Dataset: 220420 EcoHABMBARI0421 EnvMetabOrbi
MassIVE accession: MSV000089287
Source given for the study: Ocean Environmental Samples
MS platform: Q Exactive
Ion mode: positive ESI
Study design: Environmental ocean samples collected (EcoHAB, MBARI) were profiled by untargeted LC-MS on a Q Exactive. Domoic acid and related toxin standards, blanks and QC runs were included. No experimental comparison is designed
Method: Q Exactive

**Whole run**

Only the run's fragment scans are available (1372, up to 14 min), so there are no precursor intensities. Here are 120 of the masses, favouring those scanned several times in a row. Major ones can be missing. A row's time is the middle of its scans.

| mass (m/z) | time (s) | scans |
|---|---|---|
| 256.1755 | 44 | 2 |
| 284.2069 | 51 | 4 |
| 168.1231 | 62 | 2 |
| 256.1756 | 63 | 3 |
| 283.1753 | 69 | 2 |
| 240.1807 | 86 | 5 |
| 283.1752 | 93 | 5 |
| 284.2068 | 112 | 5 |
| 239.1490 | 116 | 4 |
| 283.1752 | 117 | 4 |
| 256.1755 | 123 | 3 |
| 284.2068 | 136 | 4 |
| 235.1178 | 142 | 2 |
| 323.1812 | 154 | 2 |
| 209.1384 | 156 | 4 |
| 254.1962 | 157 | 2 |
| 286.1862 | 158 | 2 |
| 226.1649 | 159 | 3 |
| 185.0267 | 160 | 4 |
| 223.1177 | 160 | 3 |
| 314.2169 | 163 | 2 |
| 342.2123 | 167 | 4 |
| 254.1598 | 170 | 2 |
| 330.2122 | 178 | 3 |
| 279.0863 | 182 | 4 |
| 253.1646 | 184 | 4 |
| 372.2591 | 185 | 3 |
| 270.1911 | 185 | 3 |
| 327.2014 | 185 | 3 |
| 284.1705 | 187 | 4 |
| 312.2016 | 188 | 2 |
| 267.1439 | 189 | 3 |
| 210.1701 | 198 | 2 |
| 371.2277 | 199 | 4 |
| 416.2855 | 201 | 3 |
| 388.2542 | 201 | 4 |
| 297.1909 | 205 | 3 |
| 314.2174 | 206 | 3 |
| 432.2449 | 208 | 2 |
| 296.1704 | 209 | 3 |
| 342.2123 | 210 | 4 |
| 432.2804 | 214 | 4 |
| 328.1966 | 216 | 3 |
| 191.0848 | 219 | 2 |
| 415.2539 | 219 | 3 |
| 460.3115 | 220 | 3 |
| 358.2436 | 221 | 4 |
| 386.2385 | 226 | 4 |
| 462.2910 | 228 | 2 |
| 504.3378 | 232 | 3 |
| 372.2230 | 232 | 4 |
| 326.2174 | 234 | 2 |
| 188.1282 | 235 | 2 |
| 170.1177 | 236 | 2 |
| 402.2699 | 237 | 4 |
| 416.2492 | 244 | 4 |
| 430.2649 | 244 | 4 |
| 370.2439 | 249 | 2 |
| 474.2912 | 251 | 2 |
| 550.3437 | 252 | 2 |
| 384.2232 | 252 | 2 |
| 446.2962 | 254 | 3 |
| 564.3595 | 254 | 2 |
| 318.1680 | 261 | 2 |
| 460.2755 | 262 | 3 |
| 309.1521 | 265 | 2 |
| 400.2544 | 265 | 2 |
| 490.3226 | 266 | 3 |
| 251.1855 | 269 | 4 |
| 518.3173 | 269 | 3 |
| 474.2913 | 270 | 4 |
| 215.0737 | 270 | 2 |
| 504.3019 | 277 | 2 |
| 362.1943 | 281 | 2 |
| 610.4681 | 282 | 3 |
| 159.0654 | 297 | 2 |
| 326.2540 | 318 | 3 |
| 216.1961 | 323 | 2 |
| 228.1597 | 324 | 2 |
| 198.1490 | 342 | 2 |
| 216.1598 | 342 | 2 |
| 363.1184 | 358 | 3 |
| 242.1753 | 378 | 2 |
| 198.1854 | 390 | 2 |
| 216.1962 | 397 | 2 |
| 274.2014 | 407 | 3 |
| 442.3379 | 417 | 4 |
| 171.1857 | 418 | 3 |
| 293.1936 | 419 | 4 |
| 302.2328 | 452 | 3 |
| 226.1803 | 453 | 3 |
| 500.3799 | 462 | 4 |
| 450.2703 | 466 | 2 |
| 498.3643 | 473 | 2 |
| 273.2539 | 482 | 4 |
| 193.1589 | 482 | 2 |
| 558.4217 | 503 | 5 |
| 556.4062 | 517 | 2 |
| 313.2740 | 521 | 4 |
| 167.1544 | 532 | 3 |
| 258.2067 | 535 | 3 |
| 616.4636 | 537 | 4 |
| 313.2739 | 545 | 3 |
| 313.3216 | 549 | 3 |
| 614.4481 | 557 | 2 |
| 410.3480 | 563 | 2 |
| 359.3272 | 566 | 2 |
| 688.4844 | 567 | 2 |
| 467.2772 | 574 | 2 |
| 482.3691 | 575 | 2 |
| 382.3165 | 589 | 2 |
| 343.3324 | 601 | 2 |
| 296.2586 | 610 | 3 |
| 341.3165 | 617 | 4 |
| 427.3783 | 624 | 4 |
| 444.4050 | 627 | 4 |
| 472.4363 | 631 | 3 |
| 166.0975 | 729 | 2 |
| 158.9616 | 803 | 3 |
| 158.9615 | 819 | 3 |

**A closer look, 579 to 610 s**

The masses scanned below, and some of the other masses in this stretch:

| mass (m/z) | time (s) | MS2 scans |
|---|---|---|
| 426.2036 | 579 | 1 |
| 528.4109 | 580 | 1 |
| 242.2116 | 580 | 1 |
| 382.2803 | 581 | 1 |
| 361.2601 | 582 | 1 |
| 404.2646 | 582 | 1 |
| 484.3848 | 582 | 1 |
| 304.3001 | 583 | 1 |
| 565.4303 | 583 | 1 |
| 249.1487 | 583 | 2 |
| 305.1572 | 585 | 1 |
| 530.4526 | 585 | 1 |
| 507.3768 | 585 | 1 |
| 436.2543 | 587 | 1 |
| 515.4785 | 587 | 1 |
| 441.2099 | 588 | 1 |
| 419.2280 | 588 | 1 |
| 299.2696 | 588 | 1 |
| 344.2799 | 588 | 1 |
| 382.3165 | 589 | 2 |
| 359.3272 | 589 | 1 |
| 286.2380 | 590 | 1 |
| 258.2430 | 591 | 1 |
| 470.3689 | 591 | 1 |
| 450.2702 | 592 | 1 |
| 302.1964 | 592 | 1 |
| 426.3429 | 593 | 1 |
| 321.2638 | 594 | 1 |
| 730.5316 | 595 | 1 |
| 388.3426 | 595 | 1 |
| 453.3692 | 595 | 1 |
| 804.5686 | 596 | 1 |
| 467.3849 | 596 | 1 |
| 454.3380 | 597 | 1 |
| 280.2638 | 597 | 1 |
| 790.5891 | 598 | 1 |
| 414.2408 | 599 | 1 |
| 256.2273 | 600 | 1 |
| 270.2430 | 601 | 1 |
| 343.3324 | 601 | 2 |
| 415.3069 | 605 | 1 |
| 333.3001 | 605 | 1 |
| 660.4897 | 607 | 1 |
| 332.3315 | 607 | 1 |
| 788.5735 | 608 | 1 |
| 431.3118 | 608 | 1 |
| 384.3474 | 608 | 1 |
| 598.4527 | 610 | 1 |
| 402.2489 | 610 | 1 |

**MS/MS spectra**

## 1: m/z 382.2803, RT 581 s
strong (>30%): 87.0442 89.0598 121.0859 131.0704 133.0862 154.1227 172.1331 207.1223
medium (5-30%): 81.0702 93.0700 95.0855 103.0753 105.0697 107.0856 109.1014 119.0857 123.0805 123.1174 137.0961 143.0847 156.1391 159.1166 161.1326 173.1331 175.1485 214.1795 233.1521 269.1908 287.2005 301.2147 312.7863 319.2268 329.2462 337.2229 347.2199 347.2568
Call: Ion formula probably C18H40NO7+. Estimated probability 0.57.
Peak formulas, by exact mass:
- m/z 337.2229 C16H33O7+ loss of C2H7N
- m/z 207.1223 C9H19O5+ loss of C9H21NO2
- m/z 175.1485 C13H19+
- m/z 173.1331 C13H17+
- m/z 172.1331 C9H18NO2+
- m/z 161.1326 C12H17+
- m/z 159.1166 C12H15+
- m/z 156.1391 C9H18NO+
- m/z 154.1227 C9H16NO+
- m/z 143.0847 C11H11+
- m/z 137.0961 C9H13O+
- m/z 133.0862 C6H13O3+
- m/z 131.0704 C6H11O3+
- m/z 123.1174 C9H15+
- m/z 123.0805 C8H11O+
- m/z 121.0859 C5H13O3+
- m/z 119.0857 C9H11+
- m/z 109.1014 C8H13+
- m/z 107.0856 C8H11+
- m/z 105.0697 C8H9+
- m/z 103.0753 C5H11O2+
- m/z 95.0855 C7H11+
- m/z 93.0700 C7H9+
- m/z 89.0598 C4H9O2+
- m/z 87.0442 C4H7O2+
- m/z 81.0702 C6H9+

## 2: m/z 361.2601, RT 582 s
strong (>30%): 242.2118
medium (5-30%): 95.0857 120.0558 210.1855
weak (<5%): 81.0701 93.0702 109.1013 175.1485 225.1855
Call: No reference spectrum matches. Formula candidates: C20H33N4O2+ 0.80. If C20H33N4O2+: fragment formulas: 242.2118 C14H28NO2+, 210.1855 C13H24NO+, 175.1485 C13H19+, 120.0558 C6H6N3+, 95.0857 C7H11+.

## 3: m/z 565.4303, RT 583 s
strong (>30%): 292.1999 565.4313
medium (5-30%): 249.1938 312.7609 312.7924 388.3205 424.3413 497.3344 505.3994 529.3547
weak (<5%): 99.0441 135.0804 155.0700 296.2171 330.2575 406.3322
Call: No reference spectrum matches. No confident formula. Fragments with one fitting formula: 155.0700 C8H11O3+, 135.0804 C9H11O+, 99.0441 C5H7O2+.

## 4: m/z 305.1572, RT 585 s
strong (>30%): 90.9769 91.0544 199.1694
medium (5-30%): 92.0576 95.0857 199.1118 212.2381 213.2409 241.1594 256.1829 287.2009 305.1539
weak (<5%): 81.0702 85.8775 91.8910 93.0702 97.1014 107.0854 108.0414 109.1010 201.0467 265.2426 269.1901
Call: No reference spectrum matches. No confident formula. Fragments with one fitting formula: 95.0857 C7H11+, 91.0544 C7H7+. Possible markers: 91.0544 (benzyl or tropylium).

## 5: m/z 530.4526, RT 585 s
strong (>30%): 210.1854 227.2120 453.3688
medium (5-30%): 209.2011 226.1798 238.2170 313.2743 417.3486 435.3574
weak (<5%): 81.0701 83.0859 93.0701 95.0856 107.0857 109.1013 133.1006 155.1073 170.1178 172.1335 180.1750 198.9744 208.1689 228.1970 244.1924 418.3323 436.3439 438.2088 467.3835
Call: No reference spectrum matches. Formula candidates: C29H60N3O5+ 0.14.

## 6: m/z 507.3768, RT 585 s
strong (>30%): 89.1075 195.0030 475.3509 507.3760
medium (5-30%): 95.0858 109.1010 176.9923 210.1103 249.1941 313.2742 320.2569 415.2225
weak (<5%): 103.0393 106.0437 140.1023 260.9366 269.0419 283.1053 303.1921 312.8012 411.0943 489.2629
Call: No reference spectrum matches. No confident formula. Mass differences fit CH4O to 475.3509. Fragments with one fitting formula: 109.1010 C8H13+, 95.0858 C7H11+, 89.1075 C4H13N2+.

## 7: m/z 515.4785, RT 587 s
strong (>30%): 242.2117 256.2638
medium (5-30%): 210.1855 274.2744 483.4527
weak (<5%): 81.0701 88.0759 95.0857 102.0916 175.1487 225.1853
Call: Ion formula probably C30H63N2O4+. Estimated probability 0.84.
Peak formulas, by exact mass:
- m/z 483.4527 C29H59N2O3+ loss of CH4O
- m/z 274.2744 C16H36NO2+
- m/z 256.2638 C16H34NO+
- m/z 242.2117 C14H28NO2+
- m/z 210.1855 C13H24NO+

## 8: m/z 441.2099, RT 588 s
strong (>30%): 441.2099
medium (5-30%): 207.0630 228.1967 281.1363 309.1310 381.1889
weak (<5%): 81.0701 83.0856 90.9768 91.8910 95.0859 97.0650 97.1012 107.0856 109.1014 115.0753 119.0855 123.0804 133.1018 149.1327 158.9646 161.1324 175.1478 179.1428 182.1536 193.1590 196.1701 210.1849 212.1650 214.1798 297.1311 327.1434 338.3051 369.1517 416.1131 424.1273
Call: Ion C20H34NaO9+, likely [M+Na]+ of C20H34O9; structure open. Estimated probability 0.86.
Peak formulas, by exact mass:
- m/z 441.2099 precursor
- m/z 381.1889 C18H30NaO7+ loss of C2H4O2
- m/z 369.1517 C16H26NaO8+ loss of C4H8O
- m/z 327.1434 C16H23O7+
- m/z 309.1310 C14H22NaO6+ loss of C6H12O3
- m/z 297.1311 C13H22NaO6+ loss of C7H12O3
- m/z 281.1363 C13H22NaO5+ loss of C7H12O4
- m/z 207.0630 C9H12NaO4+
- m/z 193.1590 C13H21O+
- m/z 179.1428 C12H19O+
- m/z 175.1478 C13H19+
- m/z 161.1324 C12H17+
- m/z 149.1327 C11H17+
- m/z 133.1018 C10H13+
- m/z 123.0804 C8H11O+
- m/z 119.0855 C9H11+
- m/z 115.0753 C6H11O2+
- m/z 109.1014 C8H13+
- m/z 107.0856 C8H11+
- m/z 97.1012 C7H13+
- m/z 97.0650 C6H9O+
- m/z 95.0859 C7H11+
- m/z 83.0856 C6H11+
- m/z 81.0701 C6H9+

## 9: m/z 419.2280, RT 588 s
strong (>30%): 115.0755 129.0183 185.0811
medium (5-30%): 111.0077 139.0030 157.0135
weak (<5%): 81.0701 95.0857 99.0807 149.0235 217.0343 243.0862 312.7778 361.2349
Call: Appears at about the same time as scan 8, and the two masses fit one molecule, C20H34O9, as [M+Na]+ there and [M+H]+ here. [M+H]+ of C20H34O9; a weak lead is CCCCOC(=O)COC(=O)CC(O)(CC(=O)OCCCC)C(=O)OCCCC or something close to it. Estimated probability 0.51. Likely class: Carboxylic acids and derivatives.
Peak formulas, by exact mass:
- m/z 185.0811 C9H13O4+
- m/z 157.0135 C6H5O5+
- m/z 129.0183 C5H5O4+
- m/z 115.0755 C6H11O2+
- m/z 111.0077 C5H3O3+

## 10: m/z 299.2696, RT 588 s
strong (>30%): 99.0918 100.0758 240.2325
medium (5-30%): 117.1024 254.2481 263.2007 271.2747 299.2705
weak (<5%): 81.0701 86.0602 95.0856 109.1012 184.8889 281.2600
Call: Ion formula C17H35N2O2+; adduct and structure open. Estimated probability 1.00.
Peak formulas, by exact mass:
- m/z 299.2705 precursor
- m/z 271.2747 C16H35N2O+ loss of CO
- m/z 254.2481 C16H32NO+ loss of CH3NO
- m/z 240.2325 C15H30NO+ loss of C2H5NO
- m/z 117.1024 C5H13N2O+ loss of C12H22O
- m/z 100.0758 C5H10NO+ loss of C12H25NO
- m/z 99.0918 C5H11N2+
- m/z 95.0856 C7H11+

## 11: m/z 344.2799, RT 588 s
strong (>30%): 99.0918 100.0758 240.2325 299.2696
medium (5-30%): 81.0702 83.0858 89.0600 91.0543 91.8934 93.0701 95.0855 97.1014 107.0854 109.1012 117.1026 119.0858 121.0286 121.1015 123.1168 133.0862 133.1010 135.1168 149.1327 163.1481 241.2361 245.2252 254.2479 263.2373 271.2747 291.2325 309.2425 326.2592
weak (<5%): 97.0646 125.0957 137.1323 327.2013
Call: Ion formula probably C19H38NO4+. Much of the strong signal is not assigned to this ion.

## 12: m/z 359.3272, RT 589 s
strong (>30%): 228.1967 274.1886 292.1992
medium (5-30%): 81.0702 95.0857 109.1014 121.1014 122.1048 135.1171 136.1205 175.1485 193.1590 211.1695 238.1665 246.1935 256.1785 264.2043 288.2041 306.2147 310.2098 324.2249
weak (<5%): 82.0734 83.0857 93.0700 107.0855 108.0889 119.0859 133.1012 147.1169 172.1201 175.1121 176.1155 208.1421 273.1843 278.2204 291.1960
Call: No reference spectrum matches. No confident formula. Fragments with one fitting formula: 135.1171 C10H15+, 121.1014 C9H13+, 109.1014 C8H13+, 95.0857 C7H11+, 81.0702 C6H9+.

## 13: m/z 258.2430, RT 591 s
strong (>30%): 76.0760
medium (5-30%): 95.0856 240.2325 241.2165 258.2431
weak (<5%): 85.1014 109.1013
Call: Level 2: Lauric isopropanolamide | C15H31NO2 | [M+H]+ | CCCCCCCCCCCC(=O)NCC(C)O Chain, branch and double-bond positions are not determined. Compound class: Lipids and lipid-like molecules > Fatty Acyls.
Peak formulas, by exact mass:
- m/z 258.2431 precursor
- m/z 241.2165 C15H29O2+ loss of NH3
- m/z 240.2325 C15H30NO+ loss of H2O
- m/z 109.1013 C8H13+
- m/z 95.0856 C7H11+
- m/z 85.1014 C6H13+ loss of C9H19NO2
- m/z 76.0760 C3H10NO+ loss of C12H22O

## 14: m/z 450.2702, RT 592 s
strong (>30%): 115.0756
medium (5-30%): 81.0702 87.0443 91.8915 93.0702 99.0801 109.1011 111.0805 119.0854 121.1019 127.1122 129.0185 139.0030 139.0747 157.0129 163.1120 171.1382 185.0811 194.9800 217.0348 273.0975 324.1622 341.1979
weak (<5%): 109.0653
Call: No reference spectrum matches. Formula candidates: C21H40NO9+ 0.61. If right, neutral C21H36O9, [M+NH4]+. If C21H40NO9+: fragments: 217.0348 C8H9O7+, 185.0811 C9H13O4+, 171.1382 C10H19O2+, 163.1120 C11H15O+, 157.0129 C6H5O5+, 139.0747 C8H11O2+, 129.0185 C5H5O4+, 127.1122 C8H15O+, 121.1019 C9H13+, 119.0854 C9H11+, 115.0756 C6H11O2+, 111.0805 C7H11O+, 109.1011 C8H13+, 109.0653 C7H9O+, 99.0801 C6H11O+, 93.0702 C7H9+, 87.0443 C4H7O2+, 81.0702 C6H9+.

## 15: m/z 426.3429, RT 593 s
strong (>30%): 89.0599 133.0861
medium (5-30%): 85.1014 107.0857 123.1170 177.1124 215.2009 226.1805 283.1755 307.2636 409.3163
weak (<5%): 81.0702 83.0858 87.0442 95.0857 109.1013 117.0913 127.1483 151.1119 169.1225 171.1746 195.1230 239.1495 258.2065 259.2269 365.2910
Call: Ion C21H48NO7+, likely [M+NH4]+ of C21H44O7; structure open. Estimated probability 0.96. Likely class: Organooxygen compounds.
Chance of each structure for C21H44O7 [M+NH4]+:
- CCCCCCCCCOCCOCCOCCOCCOCCOCCO 49%
- not listed 51%
Peak formulas, by exact mass:
- m/z 409.3163 C21H45O7+ loss of NH3
- m/z 307.2636 C20H35O2+
- m/z 283.1755 C12H27O7+ loss of C9H21N
- m/z 226.1805 C13H24NO2+
- m/z 215.2009 C13H27O2+
- m/z 177.1124 C8H17O4+
- m/z 133.0861 C6H13O3+
- m/z 123.1170 C9H15+
- m/z 107.0857 C8H11+
- m/z 89.0599 C4H9O2+
- m/z 85.1014 C6H13+
- m/z 81.0702 C6H9+

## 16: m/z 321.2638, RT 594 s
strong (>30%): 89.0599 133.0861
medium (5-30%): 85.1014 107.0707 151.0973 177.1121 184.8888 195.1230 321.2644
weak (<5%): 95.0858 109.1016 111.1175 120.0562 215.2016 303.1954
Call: Ion C17H37O5+, likely [M+H]+ of C17H36O5; structure open. Estimated probability 0.98. Likely class: Organooxygen compounds.
Chance of each structure for C17H36O5 [M+H]+:
- 2-[2-[2-(2-nonoxyethoxy)ethoxy]ethoxy]ethanol, CCCCCCCCCOCCOCCOCCOCCO 49%
- 2-[2-[2-[2-(7-methyloctoxy)ethoxy]ethoxy]ethoxy]ethanol, CC(C)CCCCCCOCCOCCOCCOCCO 4%
- 2-[2-[2-[2-(2-methyloctoxy)ethoxy]ethoxy]ethoxy]ethanol, CCCCCCC(C)COCCOCCOCCOCCO 4%
- 2-[2-[2-[2-(3-methyloctoxy)ethoxy]ethoxy]ethoxy]ethanol, CCCCCC(C)CCOCCOCCOCCOCCO 4%
- 2-[2-[2-[2-(6-methyloctoxy)ethoxy]ethoxy]ethoxy]ethanol, CCC(C)CCCCCOCCOCCOCCOCCO 3%
- not listed 36%
Peak formulas, by exact mass:
- m/z 321.2644 precursor
- m/z 195.1230 C8H19O5+ loss of C9H18
- m/z 151.0973 C6H15O4+ loss of C11H22O
- m/z 107.0707 C4H11O3+
- m/z 85.1014 C6H13+

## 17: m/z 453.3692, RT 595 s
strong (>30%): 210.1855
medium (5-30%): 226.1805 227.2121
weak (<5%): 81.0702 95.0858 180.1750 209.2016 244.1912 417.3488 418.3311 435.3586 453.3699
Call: Ion formula probably C26H49N2O4+. Estimated probability 0.85.
Peak formulas, by exact mass:
- m/z 453.3699 precursor
- m/z 227.2121 C13H27N2O+
- m/z 226.1805 C13H24NO2+
- m/z 210.1855 C13H24NO+

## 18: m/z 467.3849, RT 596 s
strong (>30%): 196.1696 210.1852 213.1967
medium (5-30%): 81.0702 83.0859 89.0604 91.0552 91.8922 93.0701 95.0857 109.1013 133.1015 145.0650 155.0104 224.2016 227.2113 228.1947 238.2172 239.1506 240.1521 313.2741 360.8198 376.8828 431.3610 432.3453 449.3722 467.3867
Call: Ion formula probably C27H51N2O4+. Estimated probability 0.86.
Peak formulas, by exact mass:
- m/z 467.3867 precursor
- m/z 313.2741 C19H37O3+ loss of C8H14N2O
- m/z 238.2172 C15H28NO+
- m/z 227.2113 C13H27N2O+
- m/z 224.2016 C14H26NO+
- m/z 213.1967 C12H25N2O+
- m/z 210.1852 C13H24NO+
- m/z 196.1696 C12H22NO+
- m/z 145.0650 C10H9O+
- m/z 133.1015 C10H13+
- m/z 109.1013 C8H13+
- m/z 95.0857 C7H11+
- m/z 93.0701 C7H9+
- m/z 91.0552 C7H7+
- m/z 83.0859 C6H11+
- m/z 81.0702 C6H9+

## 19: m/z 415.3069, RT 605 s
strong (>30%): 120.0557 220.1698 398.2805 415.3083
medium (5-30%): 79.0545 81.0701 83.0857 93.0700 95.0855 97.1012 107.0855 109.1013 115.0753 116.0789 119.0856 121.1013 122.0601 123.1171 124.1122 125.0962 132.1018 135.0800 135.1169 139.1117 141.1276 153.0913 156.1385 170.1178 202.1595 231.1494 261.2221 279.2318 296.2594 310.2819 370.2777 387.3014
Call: Ion C24H39N4O2+, likely [M+H]+ of C24H38N4O2; structure open. Estimated probability 0.82.
Peak formulas, by exact mass:
- m/z 415.3083 precursor
- m/z 398.2805 C24H36N3O2+ loss of NH3
- m/z 296.2594 C18H34NO2+ loss of C6H5N3
- m/z 279.2318 C18H31O2+ loss of C6H8N4
- m/z 261.2221 C18H29O+ loss of C6H10N4O
- m/z 231.1494 C14H19N2O+ loss of C10H20N2O
- m/z 220.1698 C14H22NO+ loss of C10H17N3O
- m/z 202.1595 C14H20N+
- m/z 170.1178 C9H16NO2+
- m/z 156.1385 C9H18NO+
- m/z 153.0913 C9H13O2+
- m/z 141.1276 C9H17O+
- m/z 139.1117 C9H15O+
- m/z 135.1169 C10H15+
- m/z 135.0800 C9H11O+
- m/z 132.1018 C6H14NO2+
- m/z 125.0962 C8H13O+
- m/z 124.1122 C8H14N+
- m/z 123.1171 C9H15+
- m/z 121.1013 C9H13+
- m/z 120.0557 C6H6N3+
- m/z 119.0856 C9H11+
- m/z 115.0753 C6H11O2+
- m/z 109.1013 C8H13+
- m/z 107.0855 C8H11+
- m/z 97.1012 C7H13+
- m/z 95.0855 C7H11+
- m/z 93.0700 C7H9+
- m/z 83.0857 C6H11+
- m/z 81.0701 C6H9+
- m/z 79.0545 C6H7+

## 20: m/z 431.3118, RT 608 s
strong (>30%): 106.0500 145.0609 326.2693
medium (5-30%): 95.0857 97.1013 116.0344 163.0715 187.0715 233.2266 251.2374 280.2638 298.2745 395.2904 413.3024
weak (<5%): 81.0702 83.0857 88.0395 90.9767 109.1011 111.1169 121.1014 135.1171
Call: Ion C22H43N2O6+, likely [M+H]+ of C22H42N2O6; structure open. Estimated probability 0.99. Likely class: Carboxylic acids and derivatives.
Peak formulas, by exact mass:
- m/z 413.3024 C22H41N2O5+ loss of H2O
- m/z 395.2904 C22H39N2O4+ loss of 2 H2O
- m/z 326.2693 C19H36NO3+ loss of C3H7NO3
- m/z 298.2745 C18H36NO2+ loss of C4H7NO4
- m/z 280.2638 C18H34NO+ loss of C4H9NO5
- m/z 251.2374 C17H31O+ loss of C5H12N2O5
- m/z 233.2266 C17H29+ loss of C5H14N2O6
- m/z 187.0715 C7H11N2O4+
- m/z 163.0715 C5H11N2O4+
- m/z 145.0609 C5H9N2O3+
- m/z 116.0344 C4H6NO3+
- m/z 106.0500 C3H8NO3+
- m/z 97.1013 C7H13+
- m/z 95.0857 C7H11+
- m/z 88.0395 C3H6NO2+
- m/z 83.0857 C6H11+
- m/z 81.0702 C6H9+

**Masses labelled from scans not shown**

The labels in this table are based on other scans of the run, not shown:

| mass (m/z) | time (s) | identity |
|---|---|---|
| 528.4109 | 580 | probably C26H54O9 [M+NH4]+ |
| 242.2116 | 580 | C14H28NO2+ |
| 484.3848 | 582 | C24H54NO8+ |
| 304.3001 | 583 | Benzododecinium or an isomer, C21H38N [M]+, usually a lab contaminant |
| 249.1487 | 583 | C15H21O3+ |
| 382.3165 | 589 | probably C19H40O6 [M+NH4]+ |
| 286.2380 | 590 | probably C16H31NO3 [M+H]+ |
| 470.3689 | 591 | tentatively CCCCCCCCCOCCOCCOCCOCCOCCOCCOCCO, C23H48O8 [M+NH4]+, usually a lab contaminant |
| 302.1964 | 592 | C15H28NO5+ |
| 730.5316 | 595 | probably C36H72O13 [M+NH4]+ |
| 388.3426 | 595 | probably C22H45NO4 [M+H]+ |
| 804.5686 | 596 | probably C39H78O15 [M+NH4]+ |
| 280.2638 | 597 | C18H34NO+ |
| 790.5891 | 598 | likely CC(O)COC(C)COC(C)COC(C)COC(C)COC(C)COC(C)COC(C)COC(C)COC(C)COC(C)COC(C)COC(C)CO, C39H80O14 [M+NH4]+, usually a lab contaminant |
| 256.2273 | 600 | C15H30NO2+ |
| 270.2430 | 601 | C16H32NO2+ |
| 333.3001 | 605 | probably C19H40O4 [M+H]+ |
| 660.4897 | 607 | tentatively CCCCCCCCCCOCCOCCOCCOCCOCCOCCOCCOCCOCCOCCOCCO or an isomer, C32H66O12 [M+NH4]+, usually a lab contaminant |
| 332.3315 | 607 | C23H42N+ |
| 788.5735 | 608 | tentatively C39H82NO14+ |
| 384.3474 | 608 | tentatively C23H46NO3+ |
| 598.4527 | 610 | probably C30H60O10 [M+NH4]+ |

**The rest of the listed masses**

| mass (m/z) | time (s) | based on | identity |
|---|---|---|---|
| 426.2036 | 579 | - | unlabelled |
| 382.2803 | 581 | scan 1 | tentatively C18H40NO7+ |
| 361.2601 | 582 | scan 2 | unlabelled |
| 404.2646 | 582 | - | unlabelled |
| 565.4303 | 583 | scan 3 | unlabelled |
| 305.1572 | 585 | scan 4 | unlabelled |
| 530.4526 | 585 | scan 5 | unlabelled |
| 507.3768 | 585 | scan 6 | unlabelled |
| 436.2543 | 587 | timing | probably [M+NH4]+ of the molecule that gives 419.2280 (C20H34O9), usually a lab contaminant |
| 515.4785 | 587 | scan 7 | tentatively C30H63N2O4+ |
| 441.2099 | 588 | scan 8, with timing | probably [M+Na]+ of the molecule that gives 419.2280 (C20H34O9), usually a lab contaminant |
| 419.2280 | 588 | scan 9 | tentatively CCCCOC(=O)COC(=O)CC(O)(CC(=O)OCCCC)C(=O)OCCCC or an isomer, C20H34O9 [M+H]+, usually a lab contaminant |
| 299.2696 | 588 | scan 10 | C17H35N2O2+ |
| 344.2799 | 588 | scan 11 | tentatively C19H38NO4+ (the spectrum may be mixed) |
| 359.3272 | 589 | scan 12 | unlabelled |
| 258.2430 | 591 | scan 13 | putatively Lauric isopropanolamide or an isomer, C15H31NO2 [M+H]+ |
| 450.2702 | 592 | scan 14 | unlabelled |
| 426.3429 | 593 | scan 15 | probably C21H44O7 [M+NH4]+ |
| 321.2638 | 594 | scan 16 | probably C17H36O5 [M+H]+ |
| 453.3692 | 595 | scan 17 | tentatively C26H49N2O4+ |
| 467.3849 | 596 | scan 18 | tentatively C27H51N2O4+ |
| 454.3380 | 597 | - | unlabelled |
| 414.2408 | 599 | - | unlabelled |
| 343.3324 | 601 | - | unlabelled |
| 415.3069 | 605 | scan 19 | probably C24H38N4O2 [M+H]+ |
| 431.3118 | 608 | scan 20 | probably C22H42N2O6 [M+H]+ |
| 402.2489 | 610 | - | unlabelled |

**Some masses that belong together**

- At 588 s, 3 masses probably come from one molecule, tentatively CCCCOC(=O)COC(=O)CC(O)(CC(=O)OCCCC)C(=O)OCCCC or an isomer (C20H34O9), usually a lab contaminant: 419.2280 [M+H]+, 441.2099 [M+Na]+ and 436.2543 [M+NH4]+.